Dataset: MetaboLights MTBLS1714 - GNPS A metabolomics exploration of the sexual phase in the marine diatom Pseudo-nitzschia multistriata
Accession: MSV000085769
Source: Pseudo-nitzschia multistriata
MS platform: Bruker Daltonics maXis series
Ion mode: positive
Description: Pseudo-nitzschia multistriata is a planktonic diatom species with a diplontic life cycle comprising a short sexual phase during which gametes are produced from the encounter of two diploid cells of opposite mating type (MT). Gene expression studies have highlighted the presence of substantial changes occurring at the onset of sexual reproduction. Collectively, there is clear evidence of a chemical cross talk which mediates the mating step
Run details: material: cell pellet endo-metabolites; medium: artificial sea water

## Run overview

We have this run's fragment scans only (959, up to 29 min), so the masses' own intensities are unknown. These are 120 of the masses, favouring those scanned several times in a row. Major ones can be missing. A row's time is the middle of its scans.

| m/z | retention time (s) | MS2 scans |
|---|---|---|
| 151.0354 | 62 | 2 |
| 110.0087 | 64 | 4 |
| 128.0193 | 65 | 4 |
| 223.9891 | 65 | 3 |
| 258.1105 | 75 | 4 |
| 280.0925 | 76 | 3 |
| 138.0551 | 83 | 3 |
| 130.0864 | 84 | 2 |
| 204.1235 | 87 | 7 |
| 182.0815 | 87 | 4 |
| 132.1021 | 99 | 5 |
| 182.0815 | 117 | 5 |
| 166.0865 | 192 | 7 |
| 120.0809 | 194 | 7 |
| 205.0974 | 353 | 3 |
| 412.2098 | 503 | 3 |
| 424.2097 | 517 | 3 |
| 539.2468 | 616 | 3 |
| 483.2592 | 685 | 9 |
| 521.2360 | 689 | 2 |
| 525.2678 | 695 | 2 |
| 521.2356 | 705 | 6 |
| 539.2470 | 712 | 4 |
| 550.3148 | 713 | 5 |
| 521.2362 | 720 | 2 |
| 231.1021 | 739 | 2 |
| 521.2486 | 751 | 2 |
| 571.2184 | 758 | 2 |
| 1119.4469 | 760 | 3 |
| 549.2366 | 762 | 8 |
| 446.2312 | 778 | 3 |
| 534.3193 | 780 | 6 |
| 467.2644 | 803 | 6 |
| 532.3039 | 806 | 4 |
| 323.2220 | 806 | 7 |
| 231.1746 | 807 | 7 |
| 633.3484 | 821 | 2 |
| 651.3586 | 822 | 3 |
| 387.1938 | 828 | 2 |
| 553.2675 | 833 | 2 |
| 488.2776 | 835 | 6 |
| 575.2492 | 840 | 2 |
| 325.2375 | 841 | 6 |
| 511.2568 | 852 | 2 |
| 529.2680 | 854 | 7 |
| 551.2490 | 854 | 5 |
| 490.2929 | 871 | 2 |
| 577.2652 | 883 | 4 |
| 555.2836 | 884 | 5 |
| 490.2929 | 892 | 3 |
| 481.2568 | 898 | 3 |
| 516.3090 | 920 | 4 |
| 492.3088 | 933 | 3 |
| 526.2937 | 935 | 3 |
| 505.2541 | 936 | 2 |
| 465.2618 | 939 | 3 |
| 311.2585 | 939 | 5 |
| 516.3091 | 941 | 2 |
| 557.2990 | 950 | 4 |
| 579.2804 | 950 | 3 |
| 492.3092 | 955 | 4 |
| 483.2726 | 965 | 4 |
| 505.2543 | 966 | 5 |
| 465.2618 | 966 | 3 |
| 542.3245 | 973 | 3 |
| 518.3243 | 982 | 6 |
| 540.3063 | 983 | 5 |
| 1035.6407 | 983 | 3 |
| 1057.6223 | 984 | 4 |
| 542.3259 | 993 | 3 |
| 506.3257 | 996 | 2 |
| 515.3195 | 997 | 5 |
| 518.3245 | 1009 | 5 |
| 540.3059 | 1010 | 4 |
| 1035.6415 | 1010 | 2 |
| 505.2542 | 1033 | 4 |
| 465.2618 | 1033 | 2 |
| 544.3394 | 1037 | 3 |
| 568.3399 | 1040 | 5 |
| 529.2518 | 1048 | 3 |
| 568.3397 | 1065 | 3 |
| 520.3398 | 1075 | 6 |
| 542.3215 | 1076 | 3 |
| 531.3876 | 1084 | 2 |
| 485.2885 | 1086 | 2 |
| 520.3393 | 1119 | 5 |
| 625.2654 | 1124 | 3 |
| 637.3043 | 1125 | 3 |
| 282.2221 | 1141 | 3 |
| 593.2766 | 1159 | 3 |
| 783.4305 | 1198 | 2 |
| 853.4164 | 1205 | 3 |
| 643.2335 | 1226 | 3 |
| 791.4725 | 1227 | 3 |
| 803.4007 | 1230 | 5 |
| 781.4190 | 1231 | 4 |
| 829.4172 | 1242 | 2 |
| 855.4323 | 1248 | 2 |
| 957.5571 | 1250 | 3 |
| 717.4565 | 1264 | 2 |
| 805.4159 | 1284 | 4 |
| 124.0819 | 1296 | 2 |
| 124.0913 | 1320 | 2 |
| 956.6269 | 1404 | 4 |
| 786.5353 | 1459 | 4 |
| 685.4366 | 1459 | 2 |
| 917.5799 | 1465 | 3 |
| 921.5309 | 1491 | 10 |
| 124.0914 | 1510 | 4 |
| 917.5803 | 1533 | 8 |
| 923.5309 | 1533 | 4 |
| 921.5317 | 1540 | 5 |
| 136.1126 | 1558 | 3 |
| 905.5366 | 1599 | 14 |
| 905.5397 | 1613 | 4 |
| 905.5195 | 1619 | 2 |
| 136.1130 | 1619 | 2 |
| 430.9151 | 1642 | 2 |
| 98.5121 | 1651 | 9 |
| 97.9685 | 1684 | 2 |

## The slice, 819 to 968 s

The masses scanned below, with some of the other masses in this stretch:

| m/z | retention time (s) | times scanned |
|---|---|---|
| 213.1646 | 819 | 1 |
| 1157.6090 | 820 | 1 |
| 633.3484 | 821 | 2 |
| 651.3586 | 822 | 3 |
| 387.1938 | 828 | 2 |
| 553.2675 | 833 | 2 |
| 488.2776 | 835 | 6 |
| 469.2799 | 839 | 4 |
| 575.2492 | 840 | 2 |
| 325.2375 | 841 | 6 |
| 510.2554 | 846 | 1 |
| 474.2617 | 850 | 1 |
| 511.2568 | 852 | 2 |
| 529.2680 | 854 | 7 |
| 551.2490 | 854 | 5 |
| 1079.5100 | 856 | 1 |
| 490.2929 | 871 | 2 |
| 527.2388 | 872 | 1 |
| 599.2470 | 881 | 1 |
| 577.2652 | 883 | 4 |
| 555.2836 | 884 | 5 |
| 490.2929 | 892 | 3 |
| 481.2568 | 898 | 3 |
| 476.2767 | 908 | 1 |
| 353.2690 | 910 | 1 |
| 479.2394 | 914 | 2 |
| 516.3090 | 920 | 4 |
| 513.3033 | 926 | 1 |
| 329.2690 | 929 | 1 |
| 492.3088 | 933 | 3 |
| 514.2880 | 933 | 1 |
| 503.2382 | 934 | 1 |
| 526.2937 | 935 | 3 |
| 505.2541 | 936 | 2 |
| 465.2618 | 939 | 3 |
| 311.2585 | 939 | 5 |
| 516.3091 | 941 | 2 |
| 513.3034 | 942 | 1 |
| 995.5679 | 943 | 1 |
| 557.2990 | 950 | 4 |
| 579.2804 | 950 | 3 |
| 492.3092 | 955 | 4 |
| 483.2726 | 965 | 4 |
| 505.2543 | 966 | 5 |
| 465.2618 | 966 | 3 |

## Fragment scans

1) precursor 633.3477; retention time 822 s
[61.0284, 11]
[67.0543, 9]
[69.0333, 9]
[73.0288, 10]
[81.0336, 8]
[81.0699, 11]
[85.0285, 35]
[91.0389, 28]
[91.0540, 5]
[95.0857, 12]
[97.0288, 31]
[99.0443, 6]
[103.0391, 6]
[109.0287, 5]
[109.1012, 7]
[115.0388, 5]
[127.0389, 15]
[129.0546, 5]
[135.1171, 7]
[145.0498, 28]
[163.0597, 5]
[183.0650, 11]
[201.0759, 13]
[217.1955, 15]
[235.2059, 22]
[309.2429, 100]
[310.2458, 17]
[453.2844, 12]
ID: Ion formula probably C31H53O13+.
Assigned peaks:
61.0284 C2H5O2+
67.0543 C5H7+
69.0333 C4H5O+
73.0288 C3H5O2+
81.0336 C5H5O+
81.0699 C6H9+
85.0285 C4H5O2+
91.0389 C3H7O3+
91.0540 C7H7+
95.0857 C7H11+
97.0288 C5H5O2+
99.0443 C5H7O2+
103.0391 C4H7O3+
109.0287 C6H5O2+
109.1012 C8H13+
115.0388 C5H7O3+
127.0389 C6H7O3+
129.0546 C6H9O3+
135.1171 C10H15+
145.0498 C6H9O4+
163.0597 C6H11O5+
183.0650 C9H11O4+
201.0759 C9H13O5+
217.1955 C16H25+
235.2059 C16H27O+
309.2429 C19H33O3+
453.2844 C25H41O7+ loss of C6H12O6

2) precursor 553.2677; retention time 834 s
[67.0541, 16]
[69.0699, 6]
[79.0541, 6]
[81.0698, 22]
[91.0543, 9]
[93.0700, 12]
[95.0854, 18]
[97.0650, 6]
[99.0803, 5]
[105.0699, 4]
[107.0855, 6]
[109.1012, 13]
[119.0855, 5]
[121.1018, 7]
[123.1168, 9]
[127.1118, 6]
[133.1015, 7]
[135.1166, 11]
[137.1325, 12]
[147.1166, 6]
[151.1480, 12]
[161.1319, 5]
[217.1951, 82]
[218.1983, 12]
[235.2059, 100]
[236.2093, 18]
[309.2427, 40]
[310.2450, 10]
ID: Tentatively the lipid SQMG 16:2 (C25H44O11S, [M+H]+). (p = 0.51).
Assigned peaks:
67.0541 C5H7+
69.0699 C5H9+
79.0541 C6H7+
81.0698 C6H9+
91.0543 C7H7+
93.0700 C7H9+
95.0854 C7H11+
97.0650 C6H9O+
99.0803 C6H11O+
107.0855 C8H11+
109.1012 C8H13+
119.0855 C9H11+
121.1018 C9H13+
123.1168 C9H15+
127.1118 C8H15O+
133.1015 C10H13+
135.1166 C10H15+
137.1325 C10H17+
147.1166 C11H15+
151.1480 C11H19+
161.1319 C12H17+
217.1951 C16H25+
235.2059 C16H27O+
309.2427 C19H33O3+

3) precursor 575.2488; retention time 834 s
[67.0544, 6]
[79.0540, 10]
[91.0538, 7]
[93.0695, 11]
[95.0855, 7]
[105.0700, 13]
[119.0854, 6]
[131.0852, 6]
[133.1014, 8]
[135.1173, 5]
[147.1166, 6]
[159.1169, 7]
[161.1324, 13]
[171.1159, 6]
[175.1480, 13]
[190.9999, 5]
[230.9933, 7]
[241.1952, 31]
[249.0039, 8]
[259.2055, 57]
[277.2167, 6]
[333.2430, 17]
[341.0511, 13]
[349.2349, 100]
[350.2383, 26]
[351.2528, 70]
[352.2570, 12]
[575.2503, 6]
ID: Small ions: 161.1324 C12H17+, 159.1169 C12H15+, 147.1166 C11H15+, 135.1173 C10H15+, 133.1014 C10H13+, 131.0852 C10H11+, 119.0854 C9H11+, 105.0700 C8H9+, 95.0855 C7H11+, 93.0695 C7H9+, 91.0538 C7H7+, 79.0540 C6H7+, 67.0544 C5H7+.

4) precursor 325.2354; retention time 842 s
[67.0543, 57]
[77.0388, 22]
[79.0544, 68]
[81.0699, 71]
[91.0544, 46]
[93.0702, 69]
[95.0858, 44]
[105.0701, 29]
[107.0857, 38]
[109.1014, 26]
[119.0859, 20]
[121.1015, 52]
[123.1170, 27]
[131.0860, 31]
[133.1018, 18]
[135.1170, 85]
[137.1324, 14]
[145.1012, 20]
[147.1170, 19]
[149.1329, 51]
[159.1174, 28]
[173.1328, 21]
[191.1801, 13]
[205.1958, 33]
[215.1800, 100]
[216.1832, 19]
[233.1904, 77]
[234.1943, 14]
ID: Probably MG 16:3, C19H32O4, as [M+H]+. (p = 0.87).
Assigned peaks:
67.0543 C5H7+
77.0388 C6H5+
79.0544 C6H7+
81.0699 C6H9+
91.0544 C7H7+
93.0702 C7H9+
95.0858 C7H11+
105.0701 C8H9+
107.0857 C8H11+
109.1014 C8H13+
119.0859 C9H11+
121.1015 C9H13+
123.1170 C9H15+
131.0860 C10H11+
133.1018 C10H13+ loss of C9H20O4
135.1170 C10H15+ loss of C9H18O4
137.1324 C10H17+ loss of C9H16O4
145.1012 C11H13+
147.1170 C11H15+ loss of C8H18O4
149.1329 C11H17+ loss of C8H16O4
159.1174 C12H15+
173.1328 C13H17+
191.1801 C14H23+ loss of C5H10O4
205.1958 C15H25+ loss of C4H8O4
215.1800 C16H23+
233.1904 C16H25O+ loss of C3H8O3

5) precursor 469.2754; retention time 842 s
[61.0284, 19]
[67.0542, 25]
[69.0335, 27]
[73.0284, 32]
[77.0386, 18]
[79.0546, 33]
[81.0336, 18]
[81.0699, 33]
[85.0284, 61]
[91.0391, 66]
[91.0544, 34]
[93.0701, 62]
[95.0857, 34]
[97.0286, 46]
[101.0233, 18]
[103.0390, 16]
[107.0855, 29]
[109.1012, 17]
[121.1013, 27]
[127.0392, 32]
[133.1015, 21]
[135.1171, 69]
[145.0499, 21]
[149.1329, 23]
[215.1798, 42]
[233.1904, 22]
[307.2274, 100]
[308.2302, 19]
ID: Small ions: 149.1329 C11H17+, 135.1171 C10H15+, 133.1015 C10H13+, 121.1013 C9H13+, 109.1012 C8H13+, 107.0855 C8H11+, 103.0390 C4H7O3+, 101.0233 C4H5O3+, 95.0857 C7H11+, 93.0701 C7H9+, 91.0544 C7H7+, 91.0391 C3H7O3+, 85.0284 C4H5O2+, 81.0699 C6H9+, 79.0546 C6H7+, 77.0386 C6H5+, 73.0284 C3H5O2+, 67.0542 C5H7+, 61.0284 C2H5O2+. Commonly read as 91.0544 (benzyl or tropylium), though other structures fit. Formula candidates: C32H37O3+ 0.22; C20H41N2O10+ 0.17.

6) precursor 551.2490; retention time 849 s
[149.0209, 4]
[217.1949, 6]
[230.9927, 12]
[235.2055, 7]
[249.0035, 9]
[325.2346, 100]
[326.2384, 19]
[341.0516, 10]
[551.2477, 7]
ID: Probably SQMG 14:0, C23H44O11S, as [M+Na]+. (p = 0.78).
Assigned peaks:
217.1949 C16H25+
235.2055 C16H27O+
325.2346 C17H34NaO4+
341.0516 C9H18NaO10S+
551.2477 precursor

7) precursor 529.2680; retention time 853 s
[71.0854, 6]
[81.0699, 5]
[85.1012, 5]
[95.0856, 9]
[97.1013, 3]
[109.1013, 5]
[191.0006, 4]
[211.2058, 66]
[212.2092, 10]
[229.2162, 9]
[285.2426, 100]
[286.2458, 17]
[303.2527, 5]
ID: Appears at about the same time as scan 6, and together they fit one molecule, C23H44O11S, as [M+Na]+ there and [M+H]+ here. Tentatively the lipid SQMG 14:0 (C23H44O11S, [M+H]+). (p = 0.67).
Assigned peaks:
71.0854 C5H11+
81.0699 C6H9+
85.1012 C6H13+
95.0856 C7H11+
109.1013 C8H13+
211.2058 C14H27O+
229.2162 C14H29O2+
285.2426 C17H33O3+
303.2527 C17H35O4+

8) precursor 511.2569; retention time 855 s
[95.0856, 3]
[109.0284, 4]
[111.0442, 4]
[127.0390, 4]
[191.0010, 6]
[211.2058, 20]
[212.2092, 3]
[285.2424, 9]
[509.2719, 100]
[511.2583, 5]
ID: Ion formula probably C23H43O10S+. This ion alone may not settle the call. Some main peaks are unassigned, so the spectrum may be mixed.

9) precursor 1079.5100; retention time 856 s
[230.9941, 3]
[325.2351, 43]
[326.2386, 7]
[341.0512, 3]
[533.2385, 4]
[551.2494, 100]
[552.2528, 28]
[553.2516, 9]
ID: Elutes with scan 6, and the two masses fit one molecule, C23H44O11S, as [M+Na]+ there and [2M+Na]+ here. That would make the ion C46H88NaO22S2+.

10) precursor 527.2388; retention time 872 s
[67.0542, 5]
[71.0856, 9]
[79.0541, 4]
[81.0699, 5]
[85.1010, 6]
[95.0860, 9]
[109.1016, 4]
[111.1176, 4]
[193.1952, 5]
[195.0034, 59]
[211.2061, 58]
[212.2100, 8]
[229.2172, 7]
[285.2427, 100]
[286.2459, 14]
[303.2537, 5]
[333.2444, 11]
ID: Small ions: 95.0860 C7H11+, 85.1010 C6H13+, 81.0699 C6H9+, 71.0856 C5H11+, 67.0542 C5H7+.

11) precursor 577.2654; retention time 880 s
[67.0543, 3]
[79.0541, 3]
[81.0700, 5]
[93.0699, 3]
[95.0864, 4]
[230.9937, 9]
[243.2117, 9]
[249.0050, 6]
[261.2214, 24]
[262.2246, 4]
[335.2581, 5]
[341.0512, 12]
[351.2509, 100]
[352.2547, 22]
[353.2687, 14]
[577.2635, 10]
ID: Tentatively the lipid SQMG 16:1 (C25H46O11S, [M+Na]+). (p = 0.54).
Assigned peaks:
81.0700 C6H9+
243.2117 C18H27+
249.0050 C6H10NaO7S+
261.2214 C18H29O+
341.0512 C9H18NaO10S+
351.2509 C19H36NaO4+
577.2635 precursor

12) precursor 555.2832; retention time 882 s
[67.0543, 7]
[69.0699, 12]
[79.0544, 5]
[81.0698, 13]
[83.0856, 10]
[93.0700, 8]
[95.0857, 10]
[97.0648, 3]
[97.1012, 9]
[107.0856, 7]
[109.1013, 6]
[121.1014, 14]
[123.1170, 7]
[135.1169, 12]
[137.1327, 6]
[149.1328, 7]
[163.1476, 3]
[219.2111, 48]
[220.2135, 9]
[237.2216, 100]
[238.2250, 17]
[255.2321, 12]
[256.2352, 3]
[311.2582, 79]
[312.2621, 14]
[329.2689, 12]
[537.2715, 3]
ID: Elutes with scan 11, and together they fit one molecule, C25H46O11S, as [M+Na]+ there and [M+H]+ here. Tentatively the lipid SQMG 16:1 (C25H46O11S, [M+H]+). (p = 0.67).
Assigned peaks:
67.0543 C5H7+
69.0699 C5H9+
79.0544 C6H7+
81.0698 C6H9+
83.0856 C6H11+
93.0700 C7H9+
95.0857 C7H11+
97.1012 C7H13+
107.0856 C8H11+
109.1013 C8H13+
121.1014 C9H13+
123.1170 C9H15+
135.1169 C10H15+
137.1327 C10H17+
149.1328 C11H17+
219.2111 C16H27+
237.2216 C16H29O+
255.2321 C16H31O2+
311.2582 C19H35O3+
329.2689 C19H37O4+

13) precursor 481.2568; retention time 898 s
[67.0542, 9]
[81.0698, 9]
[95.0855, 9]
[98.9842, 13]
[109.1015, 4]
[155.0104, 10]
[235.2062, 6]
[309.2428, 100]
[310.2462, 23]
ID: Probably LPG 16:2, C22H41O9P, as [M+H]+. (p = 0.87).
Assigned peaks:
67.0542 C5H7+
81.0698 C6H9+
95.0855 C7H11+
98.9842 H4O4P+
109.1015 C8H13+
155.0104 C3H8O5P+
235.2062 C16H27O+
309.2428 C19H33O3+ loss of C3H9O6P

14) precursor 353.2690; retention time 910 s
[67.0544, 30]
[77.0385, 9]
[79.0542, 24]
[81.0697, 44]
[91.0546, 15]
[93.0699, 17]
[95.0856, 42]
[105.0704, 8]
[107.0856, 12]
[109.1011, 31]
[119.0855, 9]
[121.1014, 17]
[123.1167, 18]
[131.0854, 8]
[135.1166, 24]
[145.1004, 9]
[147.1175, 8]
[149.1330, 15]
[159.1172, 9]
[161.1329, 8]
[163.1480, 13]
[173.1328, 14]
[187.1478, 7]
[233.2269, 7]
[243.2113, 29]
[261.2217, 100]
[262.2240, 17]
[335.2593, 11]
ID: Tentatively the lipid MG 18:3 (C21H36O4, [M+H]+). (p = 0.57).
Assigned peaks:
67.0544 C5H7+
77.0385 C6H5+
79.0542 C6H7+
81.0697 C6H9+
91.0546 C7H7+
93.0699 C7H9+
95.0856 C7H11+
105.0704 C8H9+
107.0856 C8H11+
109.1011 C8H13+
119.0855 C9H11+
121.1014 C9H13+
123.1167 C9H15+
131.0854 C10H11+
135.1166 C10H15+
145.1004 C11H13+
147.1175 C11H15+
149.1330 C11H17+
159.1172 C12H15+
161.1329 C12H17+ loss of C9H20O4
163.1480 C12H19+ loss of C9H18O4
173.1328 C13H17+
187.1478 C14H19+
233.2269 C17H29+ loss of C4H8O4
243.2113 C18H27+
261.2217 C18H29O+ loss of C3H8O3
335.2593 C21H35O3+ loss of H2O

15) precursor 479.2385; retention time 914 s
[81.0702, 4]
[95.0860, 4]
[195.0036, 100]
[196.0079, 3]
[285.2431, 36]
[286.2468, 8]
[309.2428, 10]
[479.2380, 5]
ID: Tentatively the lipid LPG 14:0 (C20H41O9P, [M+Na]+). (p = 0.58).
Assigned peaks:
81.0702 C6H9+
195.0036 C3H9NaO6P+
285.2431 C17H33O3+ loss of C3H8NaO6P
309.2428 C19H33O3+
479.2380 precursor

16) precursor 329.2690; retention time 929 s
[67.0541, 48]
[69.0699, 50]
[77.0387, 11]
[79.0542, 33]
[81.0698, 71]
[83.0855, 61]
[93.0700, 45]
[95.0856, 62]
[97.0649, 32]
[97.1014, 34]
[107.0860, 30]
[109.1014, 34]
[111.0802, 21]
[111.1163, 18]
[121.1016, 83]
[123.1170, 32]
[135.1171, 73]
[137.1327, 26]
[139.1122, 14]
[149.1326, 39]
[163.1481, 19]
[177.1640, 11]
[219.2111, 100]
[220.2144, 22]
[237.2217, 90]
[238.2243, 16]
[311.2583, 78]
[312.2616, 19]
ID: Probably MG 16:1, C19H36O4, as [M+H]+. (p = 0.75).
Assigned peaks:
67.0541 C5H7+
69.0699 C5H9+
77.0387 C6H5+
79.0542 C6H7+
81.0698 C6H9+
83.0855 C6H11+
93.0700 C7H9+
95.0856 C7H11+
97.0649 C6H9O+
97.1014 C7H13+
107.0860 C8H11+
109.1014 C8H13+
111.0802 C7H11O+
111.1163 C8H15+
121.1016 C9H13+
123.1170 C9H15+
135.1171 C10H15+
137.1327 C10H17+ loss of C9H20O4
139.1122 C9H15O+ loss of C10H22O3
149.1326 C11H17+
163.1481 C12H19+
177.1640 C13H21+
219.2111 C16H27+
237.2217 C16H29O+ loss of C3H8O3
311.2583 C19H35O3+ loss of H2O

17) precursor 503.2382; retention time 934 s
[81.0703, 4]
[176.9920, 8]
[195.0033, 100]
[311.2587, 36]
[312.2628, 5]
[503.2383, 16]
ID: C22H41NaO9P+; most likely C22H41O9P as [M+Na]+. No structure assigned. (p = 0.97). Class: Glycerophospholipids.
Assigned peaks:
176.9920 C3H7NaO5P+
195.0033 C3H9NaO6P+
311.2587 C19H35O3+ loss of C3H6NaO6P
503.2383 precursor

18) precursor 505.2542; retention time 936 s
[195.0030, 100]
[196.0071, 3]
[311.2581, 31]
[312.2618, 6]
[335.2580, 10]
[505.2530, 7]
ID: Tentatively the lipid LPG 16:1 (C22H43O9P, [M+Na]+). (p = 0.58).
Assigned peaks:
195.0030 C3H9NaO6P+
505.2530 precursor

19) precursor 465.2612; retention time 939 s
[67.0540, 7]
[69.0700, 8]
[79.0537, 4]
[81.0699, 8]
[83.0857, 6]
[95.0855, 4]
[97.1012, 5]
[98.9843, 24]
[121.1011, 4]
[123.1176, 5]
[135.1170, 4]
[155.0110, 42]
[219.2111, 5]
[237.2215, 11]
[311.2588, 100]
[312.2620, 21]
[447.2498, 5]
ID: Tentatively the lipid LPG 16:1 (C22H43O9P, [M+H-H2O]+). (p = 0.59).
Assigned peaks:
67.0540 C5H7+
69.0700 C5H9+
81.0699 C6H9+
83.0857 C6H11+
95.0855 C7H11+
97.1012 C7H13+
98.9843 H4O4P+
121.1011 C9H13+
123.1176 C9H15+
155.0110 C3H8O5P+
219.2111 C16H27+
237.2215 C16H29O+
311.2588 C19H35O3+ loss of C3H7O5P
447.2498 C22H40O7P+ loss of H2O

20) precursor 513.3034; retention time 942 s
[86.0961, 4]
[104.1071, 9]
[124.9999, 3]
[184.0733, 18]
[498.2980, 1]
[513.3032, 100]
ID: Small ions: 104.1071 C5H14NO+, 86.0961 C5H12N+. Commonly read as 104.1071 (choline), though other structures fit.

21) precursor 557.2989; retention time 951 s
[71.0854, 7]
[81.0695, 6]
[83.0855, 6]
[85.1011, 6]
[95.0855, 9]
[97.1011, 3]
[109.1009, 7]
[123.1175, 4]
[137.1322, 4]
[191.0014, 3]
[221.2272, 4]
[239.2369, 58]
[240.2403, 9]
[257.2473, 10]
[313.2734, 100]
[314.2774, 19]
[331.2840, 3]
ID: Tentatively the lipid SQMG 16:0 (C25H48O11S, [M+H]+). (p = 0.66).
Assigned peaks:
71.0854 C5H11+
81.0695 C6H9+
83.0855 C6H11+
85.1011 C6H13+
95.0855 C7H11+
109.1009 C8H13+
221.2272 C16H29+
239.2369 C16H31O+
257.2473 C16H33O2+
313.2734 C19H37O3+

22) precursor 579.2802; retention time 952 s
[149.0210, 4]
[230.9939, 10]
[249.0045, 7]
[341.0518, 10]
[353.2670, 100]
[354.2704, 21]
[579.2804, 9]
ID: Comes out with scan 21, and the two masses fit one molecule, C25H48O11S, as [M+H]+ there and [M+Na]+ here. Probably SQMG 16:0, C25H48O11S, as [M+Na]+. (p = 0.75).
Assigned peaks:
341.0518 C9H18NaO10S+
579.2804 precursor

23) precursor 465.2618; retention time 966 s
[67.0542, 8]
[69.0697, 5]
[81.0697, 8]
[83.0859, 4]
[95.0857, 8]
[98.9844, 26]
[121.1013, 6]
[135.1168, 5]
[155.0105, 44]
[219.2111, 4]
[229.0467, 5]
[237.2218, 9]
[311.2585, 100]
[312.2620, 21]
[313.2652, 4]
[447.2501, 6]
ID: Tentatively the lipid LPG 16:1 (C22H43O9P, [M+H-H2O]+). (p = 0.59).
Assigned peaks:
67.0542 C5H7+
69.0697 C5H9+
81.0697 C6H9+
83.0859 C6H11+
95.0857 C7H11+
98.9844 H4O4P+
121.1013 C9H13+
135.1168 C10H15+
155.0105 C3H8O5P+
219.2111 C16H27+
229.0467 C6H14O7P+
237.2218 C16H29O+
311.2585 C19H35O3+ loss of C3H7O5P
447.2501 C22H40O7P+ loss of H2O

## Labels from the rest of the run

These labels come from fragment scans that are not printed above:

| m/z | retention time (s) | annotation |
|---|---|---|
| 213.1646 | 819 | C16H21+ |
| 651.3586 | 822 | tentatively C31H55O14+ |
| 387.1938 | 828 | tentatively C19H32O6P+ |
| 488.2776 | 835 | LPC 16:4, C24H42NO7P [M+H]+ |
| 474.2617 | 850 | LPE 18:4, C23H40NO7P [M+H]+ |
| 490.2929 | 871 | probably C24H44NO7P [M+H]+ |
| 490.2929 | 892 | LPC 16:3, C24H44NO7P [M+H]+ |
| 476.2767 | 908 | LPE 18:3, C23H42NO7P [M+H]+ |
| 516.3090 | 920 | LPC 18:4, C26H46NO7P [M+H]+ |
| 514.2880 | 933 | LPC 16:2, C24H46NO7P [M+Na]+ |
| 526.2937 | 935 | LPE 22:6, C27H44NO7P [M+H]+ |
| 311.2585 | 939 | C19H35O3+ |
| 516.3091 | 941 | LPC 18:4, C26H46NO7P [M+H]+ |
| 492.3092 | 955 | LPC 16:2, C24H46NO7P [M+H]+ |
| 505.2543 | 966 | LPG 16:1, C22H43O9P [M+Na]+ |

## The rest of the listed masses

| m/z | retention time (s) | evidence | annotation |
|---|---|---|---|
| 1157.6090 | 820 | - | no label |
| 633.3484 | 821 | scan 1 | tentatively C31H53O13+ |
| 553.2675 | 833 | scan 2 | tentatively SQMG 16:2, C25H44O11S [M+H]+ |
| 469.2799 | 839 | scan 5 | no label |
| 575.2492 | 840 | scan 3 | no label |
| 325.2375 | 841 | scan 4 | likely MG 16:3, C19H32O4 [M+H]+ |
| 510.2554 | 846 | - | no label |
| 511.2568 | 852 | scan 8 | tentatively C23H43O10S+ (the spectrum may be mixed) |
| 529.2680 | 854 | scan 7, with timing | probably [M+H]+ of the molecule that gives 551.2490 (likely SQMG 14:0) |
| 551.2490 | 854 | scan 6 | likely SQMG 14:0, C23H44O11S [M+Na]+ |
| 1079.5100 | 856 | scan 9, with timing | probably [2M+Na]+ of the molecule that gives 551.2490 (likely SQMG 14:0) |
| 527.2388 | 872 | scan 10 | no label |
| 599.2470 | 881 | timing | probably [M+2Na-H]+ of the molecule that gives 555.2836 (tentatively SQMG 16:1) |
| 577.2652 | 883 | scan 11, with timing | probably [M+Na]+ of the molecule that gives 555.2836 (tentatively SQMG 16:1) |
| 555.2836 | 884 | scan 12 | tentatively SQMG 16:1, C25H46O11S [M+H]+ |
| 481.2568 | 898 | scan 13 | likely LPG 16:2, C22H41O9P [M+H]+ |
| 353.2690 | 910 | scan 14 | tentatively MG 18:3, C21H36O4 [M+H]+ |
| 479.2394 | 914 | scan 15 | tentatively LPG 14:0, C20H41O9P [M+Na]+ |
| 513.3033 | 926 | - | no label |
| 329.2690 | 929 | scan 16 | likely MG 16:1, C19H36O4 [M+H]+ |
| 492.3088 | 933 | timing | probably [M+H]+ of the molecule that gives 514.2880 (LPC 16:2) |
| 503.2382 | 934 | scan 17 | probably C22H41O9P [M+Na]+ |
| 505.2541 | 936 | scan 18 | tentatively LPG 16:1, C22H43O9P [M+Na]+ |
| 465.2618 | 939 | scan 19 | tentatively LPG 16:1, C22H43O9P [M+H-H2O]+ |
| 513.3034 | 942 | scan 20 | no label |
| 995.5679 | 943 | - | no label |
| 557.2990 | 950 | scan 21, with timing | probably [M+H]+ of the molecule that gives 579.2804 (likely SQMG 16:0) |
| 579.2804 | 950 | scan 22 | likely SQMG 16:0, C25H48O11S [M+Na]+ |
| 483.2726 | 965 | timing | probably [M+H]+ of the molecule that gives 505.2543 (LPG 16:1) |
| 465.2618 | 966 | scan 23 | tentatively LPG 16:1, C22H43O9P [M+H-H2O]+ |

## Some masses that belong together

- At 854 s, 3 masses probably come from one molecule, likely SQMG 14:0 (C23H44O11S): 551.2490 [M+Na]+, 529.2680 [M+H]+ and 1079.5100 [2M+Na]+.
- At 884 s, 3 masses probably come from one molecule, tentatively SQMG 16:1 (C25H46O11S): 555.2836 [M+H]+, 577.2652 [M+Na]+ and 599.2470 [M+2Na-H]+.
- At 933 s, 2 masses probably come from one molecule, LPC 16:2 (C24H46NO7P): 514.2880 [M+Na]+ and 492.3088 [M+H]+.
- At 950 s, 2 masses probably come from one molecule, likely SQMG 16:0 (C25H48O11S): 579.2804 [M+Na]+ and 557.2990 [M+H]+.
- At 966 s, 2 masses probably come from one molecule, LPG 16:1 (C22H43O9P): 505.2543 [M+Na]+ and 483.2726 [M+H]+.